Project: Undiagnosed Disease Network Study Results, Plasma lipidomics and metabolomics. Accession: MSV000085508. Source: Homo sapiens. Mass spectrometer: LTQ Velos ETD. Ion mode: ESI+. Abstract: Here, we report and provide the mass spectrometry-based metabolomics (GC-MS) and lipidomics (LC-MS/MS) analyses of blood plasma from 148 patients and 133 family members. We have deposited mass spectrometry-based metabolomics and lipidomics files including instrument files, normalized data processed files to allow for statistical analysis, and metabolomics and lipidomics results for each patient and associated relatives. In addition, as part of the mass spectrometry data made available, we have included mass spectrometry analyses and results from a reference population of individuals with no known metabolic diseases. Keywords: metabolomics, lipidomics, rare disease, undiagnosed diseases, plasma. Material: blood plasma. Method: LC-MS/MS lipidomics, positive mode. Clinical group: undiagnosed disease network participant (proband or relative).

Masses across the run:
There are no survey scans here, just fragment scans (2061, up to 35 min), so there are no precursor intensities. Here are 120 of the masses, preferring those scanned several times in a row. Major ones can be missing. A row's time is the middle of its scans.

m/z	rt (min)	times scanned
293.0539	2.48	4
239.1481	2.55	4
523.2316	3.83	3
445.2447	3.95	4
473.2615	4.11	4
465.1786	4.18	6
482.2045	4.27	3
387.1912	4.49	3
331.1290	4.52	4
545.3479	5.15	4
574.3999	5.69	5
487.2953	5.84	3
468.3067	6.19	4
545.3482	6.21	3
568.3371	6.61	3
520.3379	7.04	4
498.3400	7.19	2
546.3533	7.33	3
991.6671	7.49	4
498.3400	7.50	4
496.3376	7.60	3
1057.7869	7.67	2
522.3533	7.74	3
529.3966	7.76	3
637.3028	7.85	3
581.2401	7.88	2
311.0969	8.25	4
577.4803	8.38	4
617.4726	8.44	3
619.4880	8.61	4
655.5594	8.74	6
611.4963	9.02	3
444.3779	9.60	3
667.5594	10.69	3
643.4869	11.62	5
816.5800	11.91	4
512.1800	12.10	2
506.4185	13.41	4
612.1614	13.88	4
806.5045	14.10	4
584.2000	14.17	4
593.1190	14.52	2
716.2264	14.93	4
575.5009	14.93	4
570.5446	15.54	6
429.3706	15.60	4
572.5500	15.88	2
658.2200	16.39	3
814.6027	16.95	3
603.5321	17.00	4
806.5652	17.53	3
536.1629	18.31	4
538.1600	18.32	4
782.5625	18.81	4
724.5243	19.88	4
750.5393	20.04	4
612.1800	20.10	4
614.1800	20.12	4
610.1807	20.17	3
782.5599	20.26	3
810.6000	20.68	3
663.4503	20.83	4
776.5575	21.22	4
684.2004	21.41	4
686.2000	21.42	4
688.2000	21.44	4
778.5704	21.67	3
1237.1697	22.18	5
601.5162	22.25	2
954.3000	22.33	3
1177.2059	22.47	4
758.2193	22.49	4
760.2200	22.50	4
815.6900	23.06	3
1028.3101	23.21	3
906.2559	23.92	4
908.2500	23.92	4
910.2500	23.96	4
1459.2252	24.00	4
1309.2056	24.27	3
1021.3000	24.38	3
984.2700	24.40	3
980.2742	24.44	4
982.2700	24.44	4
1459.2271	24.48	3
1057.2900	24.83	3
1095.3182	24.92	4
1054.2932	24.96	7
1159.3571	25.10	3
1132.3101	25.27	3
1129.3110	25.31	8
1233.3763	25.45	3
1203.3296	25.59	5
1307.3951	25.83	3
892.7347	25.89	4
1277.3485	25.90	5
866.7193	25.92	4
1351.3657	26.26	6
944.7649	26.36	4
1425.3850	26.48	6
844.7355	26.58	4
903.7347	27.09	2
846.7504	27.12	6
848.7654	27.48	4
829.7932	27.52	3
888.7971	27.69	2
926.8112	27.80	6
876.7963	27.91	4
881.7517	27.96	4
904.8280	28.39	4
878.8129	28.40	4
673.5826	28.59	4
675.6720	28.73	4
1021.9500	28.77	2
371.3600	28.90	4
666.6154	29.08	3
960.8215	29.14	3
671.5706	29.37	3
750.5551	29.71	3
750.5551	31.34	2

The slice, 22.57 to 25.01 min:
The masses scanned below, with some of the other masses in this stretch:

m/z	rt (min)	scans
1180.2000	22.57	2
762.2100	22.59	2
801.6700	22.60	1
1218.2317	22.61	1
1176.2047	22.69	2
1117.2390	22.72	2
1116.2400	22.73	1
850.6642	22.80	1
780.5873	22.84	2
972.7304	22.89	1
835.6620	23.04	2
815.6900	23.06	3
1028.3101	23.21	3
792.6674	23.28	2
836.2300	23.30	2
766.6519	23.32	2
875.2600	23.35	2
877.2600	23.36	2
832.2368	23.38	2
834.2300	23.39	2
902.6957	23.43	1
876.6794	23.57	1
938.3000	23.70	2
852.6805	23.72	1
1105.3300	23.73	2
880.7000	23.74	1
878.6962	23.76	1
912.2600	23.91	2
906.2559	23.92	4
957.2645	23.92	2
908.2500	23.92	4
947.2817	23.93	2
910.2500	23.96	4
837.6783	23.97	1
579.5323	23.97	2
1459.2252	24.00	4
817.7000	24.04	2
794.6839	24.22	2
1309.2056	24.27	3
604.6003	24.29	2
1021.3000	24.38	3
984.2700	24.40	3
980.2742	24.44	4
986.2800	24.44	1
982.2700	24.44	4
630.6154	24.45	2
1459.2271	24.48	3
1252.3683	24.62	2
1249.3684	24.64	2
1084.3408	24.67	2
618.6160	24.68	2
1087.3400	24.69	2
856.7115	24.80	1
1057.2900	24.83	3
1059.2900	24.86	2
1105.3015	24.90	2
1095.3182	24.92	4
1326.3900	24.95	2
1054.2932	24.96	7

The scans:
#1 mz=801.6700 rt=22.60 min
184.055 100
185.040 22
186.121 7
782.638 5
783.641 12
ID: Ion formula probably C46H92N2O6P+. The selected precursor is its M+2 isotope peak.

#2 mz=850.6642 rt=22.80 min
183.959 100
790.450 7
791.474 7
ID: Ion formula probably C50H93NO7P+. Some main peaks are unassigned, so the spectrum may be mixed.

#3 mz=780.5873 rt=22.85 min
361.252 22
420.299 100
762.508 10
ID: Ion formula probably C45H83NO7P+. This scan alone may not settle the call. Confidence 0.76.
Peak assignments: 361.252 C26H33O+

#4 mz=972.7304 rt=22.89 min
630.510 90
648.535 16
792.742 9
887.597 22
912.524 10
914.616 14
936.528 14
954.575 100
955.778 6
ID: Ion formula probably C54H102NO13+. This scan alone may not settle the call.

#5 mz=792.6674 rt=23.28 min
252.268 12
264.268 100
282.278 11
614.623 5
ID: Likely the lipid HexCer 42:2;O2 (C48H91NO8, [M+H-H2O]+). Confidence 0.82.
Peak assignments: 252.268 C17H34N+ | 264.268 C18H34N+ | 282.278 C18H36NO+ | 614.623 C42H80NO+

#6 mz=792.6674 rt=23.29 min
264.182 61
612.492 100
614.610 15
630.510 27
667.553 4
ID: The ion is C48H90NO7+. This scan alone may not settle the call.

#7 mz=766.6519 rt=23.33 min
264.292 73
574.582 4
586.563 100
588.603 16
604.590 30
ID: The ion is C46H88NO7+. This scan alone may not settle the call.

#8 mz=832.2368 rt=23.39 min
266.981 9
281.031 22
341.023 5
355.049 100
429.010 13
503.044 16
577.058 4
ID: Reads as siloxane background ion. This scan alone may not settle the call. Confidence 0.93.

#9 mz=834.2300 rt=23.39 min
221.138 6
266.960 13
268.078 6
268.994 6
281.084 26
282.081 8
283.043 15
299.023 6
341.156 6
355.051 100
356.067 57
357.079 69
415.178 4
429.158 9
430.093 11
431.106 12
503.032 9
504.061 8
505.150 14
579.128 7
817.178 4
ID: Reads as siloxane background ion. This scan alone may not settle the call. Confidence 0.91.

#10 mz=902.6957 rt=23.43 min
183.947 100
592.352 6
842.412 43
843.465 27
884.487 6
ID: Ion formula probably C54H97NO7P+. This scan alone may not settle the call. Some main peaks are unassigned, so the spectrum may be mixed.

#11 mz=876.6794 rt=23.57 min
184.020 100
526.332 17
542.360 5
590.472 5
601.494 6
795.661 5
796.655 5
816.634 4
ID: Ion formula probably C52H95NO7P+. This scan alone may not settle the call. Some main peaks are unassigned, so the spectrum may be mixed.

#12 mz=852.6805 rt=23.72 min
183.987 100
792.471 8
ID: Ion formula probably C50H95NO7P+. This scan alone may not settle the call.

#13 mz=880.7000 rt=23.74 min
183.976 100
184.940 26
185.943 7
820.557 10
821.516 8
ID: A weak lead: PC 44:3, C52H98NO8P, [M+H-H2O]+. The selected precursor is its M+2 isotope peak. Confidence 0.54.

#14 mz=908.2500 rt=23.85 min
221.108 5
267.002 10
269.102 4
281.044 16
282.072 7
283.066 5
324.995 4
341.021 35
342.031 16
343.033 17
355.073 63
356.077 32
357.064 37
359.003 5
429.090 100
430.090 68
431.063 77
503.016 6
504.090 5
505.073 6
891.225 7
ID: Reads as siloxane background ion. This scan alone may not settle the call. Confidence 0.93.

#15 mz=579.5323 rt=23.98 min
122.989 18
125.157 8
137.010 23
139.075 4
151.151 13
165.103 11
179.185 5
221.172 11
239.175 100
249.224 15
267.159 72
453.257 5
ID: The ion is C37H71O4+. This scan alone may not settle the call.

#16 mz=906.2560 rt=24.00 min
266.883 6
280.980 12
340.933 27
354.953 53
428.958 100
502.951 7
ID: Reads as siloxane background ion. This scan alone may not settle the call. Confidence 0.93.

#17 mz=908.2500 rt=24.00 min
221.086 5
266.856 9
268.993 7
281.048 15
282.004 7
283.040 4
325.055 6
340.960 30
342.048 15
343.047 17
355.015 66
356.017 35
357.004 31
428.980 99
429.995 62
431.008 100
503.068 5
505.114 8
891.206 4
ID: Reads as siloxane background ion. This scan alone may not settle the call. Confidence 0.93.

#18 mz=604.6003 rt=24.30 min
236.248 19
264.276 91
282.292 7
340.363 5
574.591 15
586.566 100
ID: A weak lead: Cer 40:1;O2, C40H79NO3, [M+H-H2O]+. Confidence 0.65.
Peak assignments: 574.591 C39H76NO+ (loss of CH2O) | 586.566 C40H74O2+•

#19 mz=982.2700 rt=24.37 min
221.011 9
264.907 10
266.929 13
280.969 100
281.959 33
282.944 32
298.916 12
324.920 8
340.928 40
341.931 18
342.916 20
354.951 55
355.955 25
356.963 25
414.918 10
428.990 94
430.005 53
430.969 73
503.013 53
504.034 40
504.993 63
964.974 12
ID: Reads as siloxane background ion. This scan alone may not settle the call. Confidence 0.93.

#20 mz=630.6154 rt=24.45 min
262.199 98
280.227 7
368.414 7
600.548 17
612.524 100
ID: Ion formula probably C42H80NO2+. This scan alone may not settle the call. Some main peaks are unassigned, so the spectrum may be mixed.

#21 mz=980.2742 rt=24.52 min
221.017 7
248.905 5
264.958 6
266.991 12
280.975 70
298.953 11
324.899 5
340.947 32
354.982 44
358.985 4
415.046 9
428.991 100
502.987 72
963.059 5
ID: Reads as siloxane background ion. This scan alone may not settle the call. Confidence 0.93.

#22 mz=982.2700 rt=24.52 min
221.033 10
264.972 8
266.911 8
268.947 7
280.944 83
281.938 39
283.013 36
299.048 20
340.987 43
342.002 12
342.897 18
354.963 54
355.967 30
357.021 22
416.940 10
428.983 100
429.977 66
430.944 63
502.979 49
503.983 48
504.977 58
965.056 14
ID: Reads as siloxane background ion. This scan alone may not settle the call. Confidence 0.93.

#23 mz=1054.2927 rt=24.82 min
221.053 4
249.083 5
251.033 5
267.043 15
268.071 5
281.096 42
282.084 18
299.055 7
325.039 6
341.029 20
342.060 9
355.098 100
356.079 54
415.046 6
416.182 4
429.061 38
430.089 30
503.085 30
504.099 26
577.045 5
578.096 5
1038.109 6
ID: Reads as siloxane background ion. This scan alone may not settle the call. Confidence 0.93.

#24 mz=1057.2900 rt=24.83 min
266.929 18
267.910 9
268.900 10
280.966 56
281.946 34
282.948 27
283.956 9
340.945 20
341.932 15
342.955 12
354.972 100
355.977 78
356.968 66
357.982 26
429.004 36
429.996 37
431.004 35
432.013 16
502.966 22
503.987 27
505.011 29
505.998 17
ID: Reads as siloxane background ion. This scan alone may not settle the call. Confidence 0.93.

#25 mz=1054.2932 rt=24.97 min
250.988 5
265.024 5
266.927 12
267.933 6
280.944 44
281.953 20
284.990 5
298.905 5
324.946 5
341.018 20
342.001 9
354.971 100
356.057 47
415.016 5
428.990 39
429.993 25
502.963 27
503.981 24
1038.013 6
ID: Reads as siloxane background ion. This scan alone may not settle the call. Confidence 0.93.

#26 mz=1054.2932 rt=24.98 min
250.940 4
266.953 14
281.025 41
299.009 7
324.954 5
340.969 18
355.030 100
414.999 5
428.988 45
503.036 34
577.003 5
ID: Reads as siloxane background ion. This scan alone may not settle the call. Confidence 0.93.

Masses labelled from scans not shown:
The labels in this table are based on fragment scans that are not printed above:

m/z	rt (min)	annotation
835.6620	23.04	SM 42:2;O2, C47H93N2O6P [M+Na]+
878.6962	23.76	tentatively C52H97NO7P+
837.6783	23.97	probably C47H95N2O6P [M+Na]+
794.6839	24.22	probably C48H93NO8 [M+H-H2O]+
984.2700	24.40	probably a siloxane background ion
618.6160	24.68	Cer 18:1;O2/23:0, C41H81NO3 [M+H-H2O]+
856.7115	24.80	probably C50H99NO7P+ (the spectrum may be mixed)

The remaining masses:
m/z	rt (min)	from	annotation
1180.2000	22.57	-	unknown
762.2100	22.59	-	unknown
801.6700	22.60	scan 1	perhaps an isotope peak of C46H92N2O6P+
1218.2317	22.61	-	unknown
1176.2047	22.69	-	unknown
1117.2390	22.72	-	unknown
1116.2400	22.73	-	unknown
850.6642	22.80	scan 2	tentatively C50H93NO7P+ (the spectrum may be mixed)
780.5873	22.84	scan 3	tentatively C45H83NO7P+
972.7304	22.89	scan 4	tentatively C54H102NO13+
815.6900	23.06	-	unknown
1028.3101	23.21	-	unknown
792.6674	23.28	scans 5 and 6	likely HexCer 42:2;O2, C48H91NO8 [M+H-H2O]+
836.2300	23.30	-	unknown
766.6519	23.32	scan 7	probably C46H88NO7+
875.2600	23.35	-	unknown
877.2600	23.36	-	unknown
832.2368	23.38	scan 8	probably a siloxane background ion
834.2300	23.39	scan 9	probably a siloxane background ion
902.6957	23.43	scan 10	tentatively C54H97NO7P+ (the spectrum may be mixed)
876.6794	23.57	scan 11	tentatively C52H95NO7P+ (the spectrum may be mixed)
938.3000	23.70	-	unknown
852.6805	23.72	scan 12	tentatively C50H95NO7P+
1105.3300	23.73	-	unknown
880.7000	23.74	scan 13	perhaps an isotope peak of C52H97NO7P+
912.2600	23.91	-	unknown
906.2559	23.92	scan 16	probably a siloxane background ion
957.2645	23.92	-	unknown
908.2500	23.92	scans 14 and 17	probably a siloxane background ion
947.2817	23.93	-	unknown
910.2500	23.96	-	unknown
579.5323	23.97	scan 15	probably C37H71O4+
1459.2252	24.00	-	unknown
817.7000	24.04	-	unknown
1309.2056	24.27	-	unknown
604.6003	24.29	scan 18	tentatively Cer 40:1;O2, C40H79NO3 [M+H-H2O]+
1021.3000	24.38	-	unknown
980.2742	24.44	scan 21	probably a siloxane background ion
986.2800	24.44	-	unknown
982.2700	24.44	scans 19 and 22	probably a siloxane background ion
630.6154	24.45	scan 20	tentatively C42H80NO2+ (the spectrum may be mixed)
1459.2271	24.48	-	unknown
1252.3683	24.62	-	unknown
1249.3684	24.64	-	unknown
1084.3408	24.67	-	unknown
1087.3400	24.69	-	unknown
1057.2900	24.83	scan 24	probably a siloxane background ion
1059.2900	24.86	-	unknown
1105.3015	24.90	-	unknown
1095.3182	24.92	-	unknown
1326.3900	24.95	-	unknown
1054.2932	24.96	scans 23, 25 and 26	probably a siloxane background ion